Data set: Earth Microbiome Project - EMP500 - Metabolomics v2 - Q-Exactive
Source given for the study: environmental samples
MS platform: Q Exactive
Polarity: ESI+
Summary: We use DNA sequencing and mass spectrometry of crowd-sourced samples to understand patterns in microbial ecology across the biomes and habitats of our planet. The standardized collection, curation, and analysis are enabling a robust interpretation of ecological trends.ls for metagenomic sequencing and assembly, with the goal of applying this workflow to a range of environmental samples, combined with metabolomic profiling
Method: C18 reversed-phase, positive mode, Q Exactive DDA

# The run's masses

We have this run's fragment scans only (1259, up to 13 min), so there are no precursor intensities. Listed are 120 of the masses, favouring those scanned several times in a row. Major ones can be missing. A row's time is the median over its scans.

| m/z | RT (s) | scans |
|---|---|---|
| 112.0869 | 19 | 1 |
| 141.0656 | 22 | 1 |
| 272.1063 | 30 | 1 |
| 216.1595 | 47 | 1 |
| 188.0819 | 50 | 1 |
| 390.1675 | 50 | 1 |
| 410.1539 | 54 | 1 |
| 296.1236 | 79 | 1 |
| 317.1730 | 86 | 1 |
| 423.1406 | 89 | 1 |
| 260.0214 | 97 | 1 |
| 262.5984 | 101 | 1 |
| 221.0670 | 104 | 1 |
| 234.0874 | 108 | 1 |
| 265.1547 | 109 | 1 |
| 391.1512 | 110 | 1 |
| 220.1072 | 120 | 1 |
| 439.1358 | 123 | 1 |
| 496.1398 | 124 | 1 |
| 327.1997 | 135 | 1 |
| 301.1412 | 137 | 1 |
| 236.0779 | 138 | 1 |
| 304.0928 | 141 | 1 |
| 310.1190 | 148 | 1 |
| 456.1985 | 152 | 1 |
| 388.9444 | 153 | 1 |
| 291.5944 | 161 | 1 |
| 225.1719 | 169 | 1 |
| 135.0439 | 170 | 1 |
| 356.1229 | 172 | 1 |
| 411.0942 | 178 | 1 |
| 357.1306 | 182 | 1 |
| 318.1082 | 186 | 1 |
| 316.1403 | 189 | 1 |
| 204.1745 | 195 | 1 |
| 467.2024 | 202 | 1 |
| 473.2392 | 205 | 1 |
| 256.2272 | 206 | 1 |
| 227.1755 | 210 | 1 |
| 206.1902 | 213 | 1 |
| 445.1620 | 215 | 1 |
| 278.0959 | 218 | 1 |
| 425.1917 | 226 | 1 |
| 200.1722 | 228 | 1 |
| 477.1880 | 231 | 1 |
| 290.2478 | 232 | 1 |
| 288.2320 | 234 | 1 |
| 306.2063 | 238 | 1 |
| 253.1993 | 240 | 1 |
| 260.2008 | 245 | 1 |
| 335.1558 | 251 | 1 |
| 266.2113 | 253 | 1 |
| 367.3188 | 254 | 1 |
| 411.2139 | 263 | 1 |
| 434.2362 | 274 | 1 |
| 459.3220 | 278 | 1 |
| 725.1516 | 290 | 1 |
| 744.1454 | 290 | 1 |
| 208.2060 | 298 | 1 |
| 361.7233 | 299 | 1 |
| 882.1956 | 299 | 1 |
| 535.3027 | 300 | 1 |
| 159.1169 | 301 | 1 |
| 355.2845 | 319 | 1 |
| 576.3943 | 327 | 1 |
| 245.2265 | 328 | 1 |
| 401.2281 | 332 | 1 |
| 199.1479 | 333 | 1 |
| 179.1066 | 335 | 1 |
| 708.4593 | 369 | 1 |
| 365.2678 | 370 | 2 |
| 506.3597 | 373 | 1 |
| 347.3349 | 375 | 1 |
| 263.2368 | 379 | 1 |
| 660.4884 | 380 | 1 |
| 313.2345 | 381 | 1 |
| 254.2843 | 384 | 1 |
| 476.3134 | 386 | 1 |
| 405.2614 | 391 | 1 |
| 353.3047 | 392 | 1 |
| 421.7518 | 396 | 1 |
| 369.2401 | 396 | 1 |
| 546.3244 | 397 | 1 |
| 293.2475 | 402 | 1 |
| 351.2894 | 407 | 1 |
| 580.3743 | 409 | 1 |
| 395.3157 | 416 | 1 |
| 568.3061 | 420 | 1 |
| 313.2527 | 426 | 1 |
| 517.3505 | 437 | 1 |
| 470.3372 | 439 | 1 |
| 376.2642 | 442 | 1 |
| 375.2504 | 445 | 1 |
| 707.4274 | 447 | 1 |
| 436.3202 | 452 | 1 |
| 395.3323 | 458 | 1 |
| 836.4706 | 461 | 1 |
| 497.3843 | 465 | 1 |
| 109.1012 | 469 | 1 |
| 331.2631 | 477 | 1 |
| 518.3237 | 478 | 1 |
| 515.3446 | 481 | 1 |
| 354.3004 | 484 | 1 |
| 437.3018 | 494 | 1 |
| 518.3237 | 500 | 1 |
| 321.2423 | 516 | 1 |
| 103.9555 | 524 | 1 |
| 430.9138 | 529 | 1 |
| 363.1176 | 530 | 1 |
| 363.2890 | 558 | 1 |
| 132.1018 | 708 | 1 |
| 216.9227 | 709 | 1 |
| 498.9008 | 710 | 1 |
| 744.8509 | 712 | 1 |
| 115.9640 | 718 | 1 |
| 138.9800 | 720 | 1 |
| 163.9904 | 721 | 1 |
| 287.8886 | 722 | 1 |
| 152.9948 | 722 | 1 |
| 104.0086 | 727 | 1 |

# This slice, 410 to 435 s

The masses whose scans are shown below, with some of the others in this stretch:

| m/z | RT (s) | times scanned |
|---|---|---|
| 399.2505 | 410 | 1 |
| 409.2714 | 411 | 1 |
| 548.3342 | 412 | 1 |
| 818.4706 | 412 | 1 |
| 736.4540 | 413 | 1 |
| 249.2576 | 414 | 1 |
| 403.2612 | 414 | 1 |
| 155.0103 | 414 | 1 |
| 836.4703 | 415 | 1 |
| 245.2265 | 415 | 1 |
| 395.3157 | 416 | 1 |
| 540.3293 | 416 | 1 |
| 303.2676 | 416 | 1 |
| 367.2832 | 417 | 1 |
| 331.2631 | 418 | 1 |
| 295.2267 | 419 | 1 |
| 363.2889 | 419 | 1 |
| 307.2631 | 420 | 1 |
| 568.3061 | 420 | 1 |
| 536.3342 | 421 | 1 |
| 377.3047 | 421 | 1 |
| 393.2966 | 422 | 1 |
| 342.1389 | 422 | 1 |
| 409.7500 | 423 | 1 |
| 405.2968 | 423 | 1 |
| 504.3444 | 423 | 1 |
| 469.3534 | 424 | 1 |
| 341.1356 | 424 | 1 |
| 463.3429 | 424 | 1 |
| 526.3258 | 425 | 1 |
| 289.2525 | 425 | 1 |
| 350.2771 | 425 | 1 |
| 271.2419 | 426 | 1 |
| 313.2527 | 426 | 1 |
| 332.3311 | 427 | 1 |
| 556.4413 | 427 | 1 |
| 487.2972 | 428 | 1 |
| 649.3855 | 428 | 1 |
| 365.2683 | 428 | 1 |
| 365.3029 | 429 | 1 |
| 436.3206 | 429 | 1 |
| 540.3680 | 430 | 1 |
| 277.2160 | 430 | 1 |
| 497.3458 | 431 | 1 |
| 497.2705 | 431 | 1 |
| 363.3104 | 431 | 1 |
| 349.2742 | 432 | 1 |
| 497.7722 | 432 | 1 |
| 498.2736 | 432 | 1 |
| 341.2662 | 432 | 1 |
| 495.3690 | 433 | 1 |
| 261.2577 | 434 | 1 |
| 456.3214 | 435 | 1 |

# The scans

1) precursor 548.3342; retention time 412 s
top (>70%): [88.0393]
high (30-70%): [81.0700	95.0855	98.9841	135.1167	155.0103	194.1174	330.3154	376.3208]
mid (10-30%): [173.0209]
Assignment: Ranked ion formulas (unconfirmed): C27H51NO8P+, score 0.59. The first would be C27H50NO8P as [M+H]+. If C27H51NO8P+: assigned ions: 376.3208 C24H42NO2+, 330.3154 C23H40N+, 194.1174 C11H16NO2+, 173.0209 C3H10O6P+, 155.0103 C3H8O5P+, 135.1167 C10H15+, 98.9841 H4O4P+, 95.0855 C7H11+, 88.0393 C3H6NO2+, 81.0700 C6H9+.

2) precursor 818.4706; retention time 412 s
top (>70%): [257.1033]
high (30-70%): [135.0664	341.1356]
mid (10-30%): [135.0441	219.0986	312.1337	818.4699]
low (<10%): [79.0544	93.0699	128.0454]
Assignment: Low-mass fragments fit 135.0664 C6H7N4+, 93.0699 C7H9+, 79.0544 C6H7+.

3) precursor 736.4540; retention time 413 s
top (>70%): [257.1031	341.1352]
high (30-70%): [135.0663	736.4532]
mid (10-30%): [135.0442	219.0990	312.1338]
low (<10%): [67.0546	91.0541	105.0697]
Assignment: Low-mass fragments fit 135.0663 C6H7N4+, 105.0697 C8H9+, 91.0541 C7H7+, 67.0546 C5H7+.

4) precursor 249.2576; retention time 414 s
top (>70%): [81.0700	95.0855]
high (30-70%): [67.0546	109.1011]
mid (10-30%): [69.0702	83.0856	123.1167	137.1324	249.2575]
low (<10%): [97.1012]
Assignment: The ion is C18H33+.
Fragment ions:
- 67.0546: C5H7+ (loss of C13H26)
- 69.0702: C5H9+ (loss of C13H24)
- 81.0700: C6H9+ (loss of C12H24)
- 83.0856: C6H11+ (loss of C12H22)
- 95.0855: C7H11+ (loss of C11H22)
- 97.1012: C7H13+ (loss of C11H20)
- 109.1011: C8H13+ (loss of C10H20)
- 123.1167: C9H15+ (loss of C9H18)
- 137.1324: C10H17+ (loss of C8H16)
- 249.2575: C18H33+ precursor

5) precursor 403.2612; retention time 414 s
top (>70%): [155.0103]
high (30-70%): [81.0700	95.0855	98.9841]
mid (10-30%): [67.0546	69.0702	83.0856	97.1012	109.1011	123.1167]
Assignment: Low-mass fragments fit 123.1167 C9H15+, 109.1011 C8H13+, 97.1012 C7H13+, 95.0855 C7H11+, 83.0856 C6H11+, 81.0700 C6H9+, 69.0702 C5H9+, 67.0546 C5H7+.

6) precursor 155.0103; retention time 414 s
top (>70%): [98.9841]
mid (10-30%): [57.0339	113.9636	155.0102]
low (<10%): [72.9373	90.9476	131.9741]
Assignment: The ion is C3H8O5P+.
Fragment ions:
- 57.0339: C3H5O+ (loss of H3PO4)
- 98.9841: H4O4P+ (loss of C3H4O)
- 155.0102: C3H8O5P+ precursor

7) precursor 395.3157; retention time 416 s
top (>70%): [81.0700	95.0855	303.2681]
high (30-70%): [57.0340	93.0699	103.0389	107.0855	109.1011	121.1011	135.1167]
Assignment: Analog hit: MG 18:1 | [M+H-H2O]+ | delta +56.0262 | +C3H4O. That gives C24H43O4+. The link is tentative.
Fragment ions:
- 57.0340: C3H5O+
- 81.0700: C6H9+
- 93.0699: C7H9+
- 95.0855: C7H11+
- 107.0855: C8H11+
- 109.1011: C8H13+
- 121.1011: C9H13+
- 135.1167: C10H15+
- 303.2681: C21H35O+ (loss of C3H8O3)

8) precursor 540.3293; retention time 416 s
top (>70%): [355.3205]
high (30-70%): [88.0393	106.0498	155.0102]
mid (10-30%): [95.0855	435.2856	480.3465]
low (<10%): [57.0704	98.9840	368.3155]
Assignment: Tentatively the lipid LPS 19:0 (C25H50NO9P, [M+H]+).
Fragment ions:
- 57.0704: C4H9+
- 88.0393: C3H6NO2+
- 95.0855: C7H11+
- 98.9840: H4O4P+
- 106.0498: C3H8NO3+
- 155.0102: C3H8O5P+
- 355.3205: C22H43O3+ (loss of C3H8NO6P)
- 368.3155: C22H42NO3+ (loss of C3H9O6P)
- 435.2856: C22H44O6P+ (loss of C3H7NO3)

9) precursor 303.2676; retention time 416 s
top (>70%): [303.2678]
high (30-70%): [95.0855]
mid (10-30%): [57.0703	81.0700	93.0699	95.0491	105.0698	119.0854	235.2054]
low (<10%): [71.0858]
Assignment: The ion is C21H35O+.
Fragment ions:
- 57.0703: C4H9+
- 71.0858: C5H11+
- 81.0700: C6H9+
- 93.0699: C7H9+
- 95.0491: C6H7O+
- 95.0855: C7H11+
- 105.0698: C8H9+ (loss of C13H26O)
- 119.0854: C9H11+ (loss of C12H24O)
- 235.2054: C16H27O+ (loss of C5H8)
- 303.2678: C21H35O+ precursor

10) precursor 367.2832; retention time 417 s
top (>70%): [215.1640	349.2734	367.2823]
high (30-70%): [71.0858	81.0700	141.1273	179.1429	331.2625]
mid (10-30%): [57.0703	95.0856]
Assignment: The ion is C22H39O4+.
Fragment ions:
- 57.0703: C4H9+
- 71.0858: C5H11+
- 81.0700: C6H9+
- 95.0856: C7H11+
- 141.1273: C9H17O+
- 179.1429: C12H19O+ (loss of C10H20O3)
- 215.1640: C12H23O3+ (loss of C10H16O)
- 331.2625: C22H35O2+ (loss of 2 H2O)
- 349.2734: C22H37O3+ (loss of H2O)
- 367.2823: C22H39O4+ precursor

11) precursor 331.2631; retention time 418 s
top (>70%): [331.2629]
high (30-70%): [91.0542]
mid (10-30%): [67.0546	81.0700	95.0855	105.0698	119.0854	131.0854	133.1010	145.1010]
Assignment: The ion is C22H35O2+. Likely class: Fatty Acyls.
Fragment ions:
- 67.0546: C5H7+
- 81.0700: C6H9+
- 91.0542: C7H7+
- 95.0855: C7H11+
- 105.0698: C8H9+
- 119.0854: C9H11+
- 131.0854: C10H11+
- 133.1010: C10H13+ (loss of C12H22O2)
- 145.1010: C11H13+ (loss of C11H22O2)
- 331.2629: C22H35O2+ precursor

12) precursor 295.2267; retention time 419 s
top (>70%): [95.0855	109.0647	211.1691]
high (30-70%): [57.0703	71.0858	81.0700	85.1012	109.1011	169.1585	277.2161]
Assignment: The ion is C18H31O3+.
Fragment ions:
- 57.0703: C4H9+
- 71.0858: C5H11+
- 81.0700: C6H9+
- 85.1012: C6H13+
- 95.0855: C7H11+
- 109.0647: C7H9O+ (loss of C11H22O2)
- 109.1011: C8H13+ (loss of C10H18O3)
- 169.1585: C11H21O+ (loss of C7H10O2)
- 211.1691: C13H23O2+ (loss of C5H8O)
- 277.2161: C18H29O2+ (loss of H2O)

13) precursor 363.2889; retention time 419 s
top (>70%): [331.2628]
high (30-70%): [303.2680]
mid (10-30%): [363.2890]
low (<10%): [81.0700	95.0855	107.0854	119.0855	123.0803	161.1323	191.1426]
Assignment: The ion is C23H39O3+.
Fragment ions:
- 81.0700: C6H9+
- 95.0855: C7H11+
- 107.0854: C8H11+
- 119.0855: C9H11+
- 123.0803: C8H11O+
- 161.1323: C12H17+
- 191.1426: C13H19O+ (loss of C10H20O2)
- 303.2680: C21H35O+ (loss of C2H4O2)
- 331.2628: C22H35O2+ (loss of CH4O)
- 363.2890: C23H39O3+ precursor

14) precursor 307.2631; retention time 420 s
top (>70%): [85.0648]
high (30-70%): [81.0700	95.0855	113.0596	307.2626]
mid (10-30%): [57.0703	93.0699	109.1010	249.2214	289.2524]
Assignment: The ion is C20H35O2+.
Fragment ions:
- 57.0703: C4H9+
- 81.0700: C6H9+
- 85.0648: C5H9O+
- 93.0699: C7H9+
- 95.0855: C7H11+
- 109.1010: C8H13+ (loss of C12H22O2)
- 113.0596: C6H9O2+ (loss of C14H26)
- 249.2214: C17H29O+ (loss of C3H6O)
- 289.2524: C20H33O+ (loss of H2O)
- 307.2626: C20H35O2+ precursor

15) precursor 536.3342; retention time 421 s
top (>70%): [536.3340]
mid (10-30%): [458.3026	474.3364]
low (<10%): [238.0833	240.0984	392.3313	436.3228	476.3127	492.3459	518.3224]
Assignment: Tentative composition C31H47NNaO5+.
Fragment ions:
- 238.0833: C13H13NNaO2+
- 240.0984: C13H15NNaO2+
- 392.3313: C28H42N+ (loss of C3H5NaO5)
- 458.3026: C29H41NNaO2+ (loss of C2H6O3)
- 476.3127: C29H43NNaO3+ (loss of C2H4O2)
- 492.3459: C30H47NNaO3+ (loss of CO2)
- 518.3224: C31H45NNaO4+ (loss of H2O)
- 536.3340: C31H47NNaO5+ precursor
Ranked candidates for C31H47NO5 [M+Na]+:
- CC(=O)OC1CC2(C)C(CC(N)C3C4(C)CCC(O)C(C)C4CCC32C)C1=C(C=CC=C(C)C)C(=O)O (0.18)
- CC(=O)OC1CC2(C)C(C1=C(C=CC=C(C)C)C(=O)O)C(N)CC1C3(C)CCC(O)C(C)C3CCC12C (0.14)
- CC(=O)OC1CCC2(C)C(CCC3(C)C2CCC2C4C5(CCC4(C(C)=NO)OC5=O)CCC23C)C1(C)C (0.04)
- Daphnezomine D, CC(=O)OC1CCC2(C)OC(O)C1(C)C2CCC12C3=[N+]([O-])C4C(CCC45CCCC51)C2CCC3C(C)C (0.03)
- not listed (0.61)

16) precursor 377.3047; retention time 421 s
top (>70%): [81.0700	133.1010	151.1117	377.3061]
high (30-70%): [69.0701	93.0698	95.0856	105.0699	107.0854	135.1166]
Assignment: The ion is C24H41O3+.
Fragment ions:
- 69.0701: C5H9+
- 81.0700: C6H9+
- 93.0698: C7H9+
- 95.0856: C7H11+
- 105.0699: C8H9+
- 107.0854: C8H11+
- 133.1010: C10H13+
- 135.1166: C10H15+
- 151.1117: C10H15O+
- 377.3061: C24H41O3+ precursor

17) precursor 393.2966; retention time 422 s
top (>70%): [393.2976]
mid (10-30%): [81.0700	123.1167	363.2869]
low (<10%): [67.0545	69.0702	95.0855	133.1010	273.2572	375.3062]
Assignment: Precursor loses CH2O to 363.2869. Low-mass fragments fit 133.1010 C10H13+, 123.1167 C9H15+, 95.0855 C7H11+, 81.0700 C6H9+, 69.0702 C5H9+, 67.0545 C5H7+.

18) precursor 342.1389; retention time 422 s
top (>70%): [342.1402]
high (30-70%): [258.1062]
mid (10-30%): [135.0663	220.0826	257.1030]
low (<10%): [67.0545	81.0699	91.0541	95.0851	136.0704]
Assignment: Tentative composition C16H17N6O3+. What was isolated is the M+1 isotope of that ion.

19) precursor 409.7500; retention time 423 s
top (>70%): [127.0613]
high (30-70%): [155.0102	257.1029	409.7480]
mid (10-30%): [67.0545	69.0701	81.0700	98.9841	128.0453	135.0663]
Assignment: Low-mass fragments fit 135.0663 C6H7N4+, 81.0700 C6H9+, 69.0701 C5H9+, 67.0545 C5H7+.

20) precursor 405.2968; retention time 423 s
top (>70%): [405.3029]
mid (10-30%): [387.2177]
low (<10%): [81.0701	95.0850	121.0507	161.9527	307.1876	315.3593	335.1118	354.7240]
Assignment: Low-mass fragments fit 121.0507 C5H5N4+, 81.0701 C6H9+.

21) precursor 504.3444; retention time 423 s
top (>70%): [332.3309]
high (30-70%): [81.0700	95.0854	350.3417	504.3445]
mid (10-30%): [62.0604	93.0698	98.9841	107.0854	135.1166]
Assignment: Tentative composition C24H52NNaO6P+. This scan alone may not settle the call.
Fragment ions:
- 62.0604: C2H8NO+
- 81.0700: C6H9+
- 93.0698: C7H9+
- 95.0854: C7H11+
- 107.0854: C8H11+
- 135.1166: C10H15+
- 332.3309: C23H42N+
- 350.3417: C23H44NO+
- 504.3445: C24H52NNaO6P+ precursor

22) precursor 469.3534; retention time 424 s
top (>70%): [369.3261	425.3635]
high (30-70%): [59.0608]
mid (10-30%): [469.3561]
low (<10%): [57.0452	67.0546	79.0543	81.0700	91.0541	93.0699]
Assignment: Ranked ion formulas (unconfirmed): C28H45N4O2+, score 0.33. Precursor loses CO2 to 425.3635. Low-mass fragments fit 93.0699 C7H9+, 91.0541 C7H7+, 81.0700 C6H9+, 79.0543 C6H7+, 67.0546 C5H7+, 59.0608 C2H7N2+.

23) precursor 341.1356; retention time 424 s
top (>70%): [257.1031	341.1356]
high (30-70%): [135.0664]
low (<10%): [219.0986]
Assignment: C16H17N6O3+; most likely C16H16N6O3 as [M+H]+. No structure assigned.
Fragment ions:
- 135.0664: C6H7N4+
- 257.1031: C13H13N4O2+ (loss of C3H4N2O)
- 341.1356: C16H17N6O3+ precursor
Ranked candidates for C16H16N6O3 [M+H]+:
- clathridimine, CN1C(=N)NC(=Nc2nc(Cc3ccc4c(c3)OCO4)cn2C)C1=O (0.13)
- Cc1noc(CNc2ncc(Cc3ccc4c(c3)OCO4)c(N)n2)n1 (in silico) (0.05)
- not listed (0.82)

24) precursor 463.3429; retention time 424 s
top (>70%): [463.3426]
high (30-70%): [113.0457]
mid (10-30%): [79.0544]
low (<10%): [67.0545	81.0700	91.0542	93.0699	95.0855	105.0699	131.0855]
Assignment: Ranked ion formulas (unconfirmed): C29H43N4O+, score 0.41. Low-mass fragments fit 131.0855 C10H11+, 105.0699 C8H9+, 95.0855 C7H11+, 93.0699 C7H9+, 91.0542 C7H7+, 81.0700 C6H9+, 79.0544 C6H7+, 67.0545 C5H7+.

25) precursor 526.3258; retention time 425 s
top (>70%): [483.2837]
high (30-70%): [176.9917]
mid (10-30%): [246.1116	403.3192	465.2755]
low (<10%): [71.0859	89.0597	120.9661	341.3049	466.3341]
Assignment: Low-mass fragments fit 89.0597 C4H9O2+, 71.0859 C5H11+.

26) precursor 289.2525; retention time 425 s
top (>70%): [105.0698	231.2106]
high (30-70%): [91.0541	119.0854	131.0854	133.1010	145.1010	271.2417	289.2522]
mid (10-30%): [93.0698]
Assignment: The ion is C20H33O+.
Fragment ions:
- 91.0541: C7H7+ (loss of C13H26O)
- 93.0698: C7H9+ (loss of C13H24O)
- 105.0698: C8H9+ (loss of C12H24O)
- 119.0854: C9H11+ (loss of C11H22O)
- 131.0854: C10H11+ (loss of C10H22O)
- 133.1010: C10H13+ (loss of C10H20O)
- 145.1010: C11H13+ (loss of C9H20O)
- 231.2106: C17H27+ (loss of C3H6O)
- 271.2417: C20H31+ (loss of H2O)
- 289.2522: C20H33O+ precursor

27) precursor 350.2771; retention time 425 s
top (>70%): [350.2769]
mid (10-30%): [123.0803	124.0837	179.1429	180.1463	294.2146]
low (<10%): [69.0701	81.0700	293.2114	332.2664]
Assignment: The ion is C22H37O3+. What was isolated is the M+1 isotope of that ion.

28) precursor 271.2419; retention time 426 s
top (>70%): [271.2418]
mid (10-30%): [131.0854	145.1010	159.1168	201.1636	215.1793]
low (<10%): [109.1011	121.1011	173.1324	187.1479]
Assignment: The ion is C20H31+.
Fragment ions:
- 109.1011: C8H13+ (loss of C12H18)
- 121.1011: C9H13+ (loss of C11H18)
- 131.0854: C10H11+ (loss of C10H20)
- 145.1010: C11H13+ (loss of C9H18)
- 159.1168: C12H15+ (loss of C8H16)
- 173.1324: C13H17+ (loss of C7H14)
- 187.1479: C14H19+ (loss of C6H12)
- 201.1636: C15H21+ (loss of C5H10)
- 215.1793: C16H23+ (loss of C4H8)
- 271.2418: C20H31+ precursor

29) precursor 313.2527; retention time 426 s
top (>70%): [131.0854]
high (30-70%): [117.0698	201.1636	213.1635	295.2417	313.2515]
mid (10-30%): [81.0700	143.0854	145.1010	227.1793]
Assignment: The ion is C22H33O+.
Fragment ions:
- 81.0700: C6H9+
- 117.0698: C9H9+ (loss of C13H24O)
- 131.0854: C10H11+ (loss of C12H22O)
- 143.0854: C11H11+ (loss of C11H22O)
- 145.1010: C11H13+ (loss of C11H20O)
- 201.1636: C15H21+ (loss of C7H12O)
- 213.1635: C16H21+ (loss of C6H12O)
- 227.1793: C17H23+ (loss of C5H10O)
- 295.2417: C22H31+ (loss of H2O)
- 313.2515: C22H33O+ precursor

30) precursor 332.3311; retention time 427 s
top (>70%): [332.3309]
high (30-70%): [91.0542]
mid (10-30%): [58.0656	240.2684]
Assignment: [M]+ of C23H42N: Benzyl-dimethyl-tetradecylammonium, CCCCCCCCCCCCCC[N+](C)(C)Cc1ccccc1, or an isomer much like it. Likely class: Benzene and substituted derivatives.
Fragment ions:
- 58.0656: C3H8N+
- 91.0542: C7H7+
- 240.2684: C16H34N+ (loss of C7H8)
- 332.3309: C23H42N+ precursor

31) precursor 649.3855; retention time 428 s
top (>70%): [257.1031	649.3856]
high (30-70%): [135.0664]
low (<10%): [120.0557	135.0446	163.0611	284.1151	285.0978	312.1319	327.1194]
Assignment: Low-mass fragments fit 135.0664 C6H7N4+, 120.0557 C6H6N3+.

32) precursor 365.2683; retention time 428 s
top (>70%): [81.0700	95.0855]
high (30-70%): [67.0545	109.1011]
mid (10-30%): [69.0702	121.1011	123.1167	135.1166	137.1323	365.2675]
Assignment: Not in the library, but it fragments like FA 20:3 offset by +58.0055 = +C2H2O2. So [M+H]+ of C22H36O4. The scaffold is a hypothesis.
Fragment ions:
- 67.0545: C5H7+
- 69.0702: C5H9+
- 81.0700: C6H9+
- 95.0855: C7H11+
- 109.1011: C8H13+
- 121.1011: C9H13+
- 123.1167: C9H15+
- 135.1166: C10H15+
- 137.1323: C10H17+
- 365.2675: C22H37O4+ precursor

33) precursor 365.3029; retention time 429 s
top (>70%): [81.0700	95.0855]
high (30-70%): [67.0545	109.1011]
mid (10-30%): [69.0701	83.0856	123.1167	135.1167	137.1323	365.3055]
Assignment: Ranked ion formulas (unconfirmed): C21H42NaO3+, score 0.14. Low-mass fragments fit 137.1323 C10H17+, 135.1167 C10H15+, 123.1167 C9H15+, 109.1011 C8H13+, 95.0855 C7H11+, 83.0856 C6H11+, 81.0700 C6H9+, 69.0701 C5H9+, 67.0545 C5H7+.

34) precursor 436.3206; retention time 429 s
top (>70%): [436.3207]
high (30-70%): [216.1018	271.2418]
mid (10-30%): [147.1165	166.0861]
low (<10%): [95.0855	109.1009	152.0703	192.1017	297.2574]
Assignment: Tentative composition C29H42NO2+. May be an in-source fragment.
Fragment ions:
- 95.0855: C7H11+
- 109.1009: C8H13+
- 147.1165: C11H15+
- 152.0703: C8H10NO2+
- 166.0861: C9H12NO2+
- 192.1017: C11H14NO2+
- 216.1018: C13H14NO2+
- 271.2418: C20H31+ (loss of C9H11NO2)
- 297.2574: C22H33+ (loss of C7H9NO2)
- 436.3207: C29H42NO2+ precursor

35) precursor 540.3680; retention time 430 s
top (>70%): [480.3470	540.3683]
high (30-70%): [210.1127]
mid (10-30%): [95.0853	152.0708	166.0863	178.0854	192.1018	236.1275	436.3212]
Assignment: The ion is C33H50NO5+.
Fragment ions:
- 95.0853: C7H11+
- 152.0708: C8H10NO2+
- 166.0863: C9H12NO2+
- 178.0854: C10H12NO2+
- 192.1018: C11H14NO2+
- 210.1127: C11H16NO3+
- 236.1275: C13H18NO3+
- 436.3212: C29H42NO2+ (loss of C4H8O3)
- 480.3470: C31H46NO3+ (loss of C2H4O2)
- 540.3683: C33H50NO5+ precursor

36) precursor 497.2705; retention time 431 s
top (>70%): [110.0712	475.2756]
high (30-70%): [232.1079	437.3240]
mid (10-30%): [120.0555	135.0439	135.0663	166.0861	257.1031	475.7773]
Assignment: Low-mass fragments fit 135.0663 C6H7N4+, 120.0555 C6H6N3+, 110.0712 C5H8N3+.

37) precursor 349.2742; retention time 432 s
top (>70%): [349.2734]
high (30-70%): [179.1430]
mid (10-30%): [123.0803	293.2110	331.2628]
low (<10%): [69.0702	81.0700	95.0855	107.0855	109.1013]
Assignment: C22H37O3+; most likely C22H36O3 as [M+H]+. No structure assigned.
Fragment ions:
- 69.0702: C5H9+
- 81.0700: C6H9+
- 95.0855: C7H11+
- 107.0855: C8H11+
- 109.1013: C8H13+
- 123.0803: C8H11O+
- 179.1430: C12H19O+ (loss of C10H18O2)
- 293.2110: C18H29O3+ (loss of C4H8)
- 331.2628: C22H35O2+ (loss of H2O)
- 349.2734: C22H37O3+ precursor
Ranked candidates for C22H36O3 [M+H]+:
- 12,15-Epoxy-13,14-dimethyleicosa-10,12,14-trienoic acid, CCCCCc1oc(C=CCCCCCCCCC(=O)O)c(C)c1C (0.38)
- not listed (0.62)

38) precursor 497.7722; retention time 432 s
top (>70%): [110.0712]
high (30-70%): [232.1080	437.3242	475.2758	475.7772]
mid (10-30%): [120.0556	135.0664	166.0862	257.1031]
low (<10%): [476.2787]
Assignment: Low-mass fragments fit 166.0862 C9H12NO2+, 135.0664 C6H7N4+, 120.0556 C6H6N3+, 110.0712 C5H8N3+.

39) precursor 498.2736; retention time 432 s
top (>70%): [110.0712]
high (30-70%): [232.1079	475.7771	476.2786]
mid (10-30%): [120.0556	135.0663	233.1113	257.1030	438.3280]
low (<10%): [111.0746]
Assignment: Low-mass fragments fit 135.0663 C6H7N4+, 120.0556 C6H6N3+, 110.0712 C5H8N3+.

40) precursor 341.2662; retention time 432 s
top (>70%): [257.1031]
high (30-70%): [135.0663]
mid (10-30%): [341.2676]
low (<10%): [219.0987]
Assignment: The ion is C18H38NaO4+. Another ion of the same compound would help confirm this.

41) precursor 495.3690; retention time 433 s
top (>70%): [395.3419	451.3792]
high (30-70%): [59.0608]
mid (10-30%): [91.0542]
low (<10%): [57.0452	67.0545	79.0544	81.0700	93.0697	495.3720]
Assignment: Ranked ion formulas (unconfirmed): C30H47N4O2+, score 0.26. Precursor loses CO2 to 451.3792. Low-mass fragments fit 93.0697 C7H9+, 91.0542 C7H7+, 81.0700 C6H9+, 79.0544 C6H7+, 67.0545 C5H7+, 59.0608 C2H7N2+, 57.0452 C2H5N2+.

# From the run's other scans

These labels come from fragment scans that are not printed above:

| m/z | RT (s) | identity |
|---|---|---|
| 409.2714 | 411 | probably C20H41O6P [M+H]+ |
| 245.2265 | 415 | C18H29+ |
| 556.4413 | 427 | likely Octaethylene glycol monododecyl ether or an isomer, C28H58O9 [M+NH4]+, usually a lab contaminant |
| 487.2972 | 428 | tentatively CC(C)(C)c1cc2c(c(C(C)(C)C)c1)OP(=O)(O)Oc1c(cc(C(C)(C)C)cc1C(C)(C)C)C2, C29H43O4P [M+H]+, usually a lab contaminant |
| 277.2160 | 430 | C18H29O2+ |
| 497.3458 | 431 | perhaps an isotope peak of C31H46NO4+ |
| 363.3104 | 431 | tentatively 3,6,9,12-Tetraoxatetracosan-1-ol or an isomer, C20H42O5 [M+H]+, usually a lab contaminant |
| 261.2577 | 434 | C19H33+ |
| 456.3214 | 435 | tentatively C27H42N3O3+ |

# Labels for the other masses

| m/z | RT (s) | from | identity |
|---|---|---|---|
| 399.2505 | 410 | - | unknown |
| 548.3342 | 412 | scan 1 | unknown |
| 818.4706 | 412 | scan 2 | unknown |
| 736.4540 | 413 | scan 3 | unknown |
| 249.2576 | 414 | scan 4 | C18H33+ |
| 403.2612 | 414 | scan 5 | unknown |
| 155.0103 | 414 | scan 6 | C3H8O5P+ |
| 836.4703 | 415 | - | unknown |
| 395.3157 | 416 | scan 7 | C24H43O4+ |
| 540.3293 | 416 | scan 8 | tentatively LPS 19:0, C25H50NO9P [M+H]+ |
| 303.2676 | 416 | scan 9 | C21H35O+ |
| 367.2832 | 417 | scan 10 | C22H39O4+ |
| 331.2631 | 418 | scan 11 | C22H35O2+ |
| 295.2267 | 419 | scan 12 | C18H31O3+ |
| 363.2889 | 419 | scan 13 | C23H39O3+ |
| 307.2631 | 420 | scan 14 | C20H35O2+ |
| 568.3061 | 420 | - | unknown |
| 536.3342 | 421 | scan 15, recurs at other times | tentatively C31H47NNaO5+ (perhaps background, or a peak's tail) |
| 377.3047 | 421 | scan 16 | C24H41O3+ |
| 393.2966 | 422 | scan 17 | unknown |
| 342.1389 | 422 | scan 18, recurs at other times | perhaps an isotope peak of C16H17N6O3+ (perhaps background, or a peak's tail) |
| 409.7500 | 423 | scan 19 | unknown |
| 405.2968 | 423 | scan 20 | unknown |
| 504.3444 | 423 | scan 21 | tentatively C24H52NNaO6P+ |
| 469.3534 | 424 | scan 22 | unknown |
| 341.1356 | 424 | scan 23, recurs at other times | probably C16H16N6O3 [M+H]+ (perhaps background, or a peak's tail) |
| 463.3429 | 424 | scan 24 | unknown |
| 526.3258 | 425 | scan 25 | unknown |
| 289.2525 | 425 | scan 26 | C20H33O+ |
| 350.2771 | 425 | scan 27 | perhaps an isotope peak of C22H37O3+ |
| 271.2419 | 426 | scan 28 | C20H31+ |
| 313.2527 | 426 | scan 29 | C22H33O+ |
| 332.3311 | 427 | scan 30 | Benzyl-dimethyl-tetradecylammonium or an isomer, C23H42N [M]+, usually a lab contaminant |
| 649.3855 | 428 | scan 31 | unknown |
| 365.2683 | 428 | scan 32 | probably C22H36O4 [M+H]+ |
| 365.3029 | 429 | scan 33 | unknown |
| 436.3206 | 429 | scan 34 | tentatively C29H42NO2+ |
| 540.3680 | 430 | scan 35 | C33H50NO5+ |
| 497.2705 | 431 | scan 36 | unknown |
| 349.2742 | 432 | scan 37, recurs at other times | probably C22H36O3 [M+H]+ (perhaps background, or a peak's tail) |
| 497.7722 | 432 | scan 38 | unknown |
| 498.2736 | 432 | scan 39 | unknown |
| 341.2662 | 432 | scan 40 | probably C18H38NaO4+ |
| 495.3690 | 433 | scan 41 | unknown |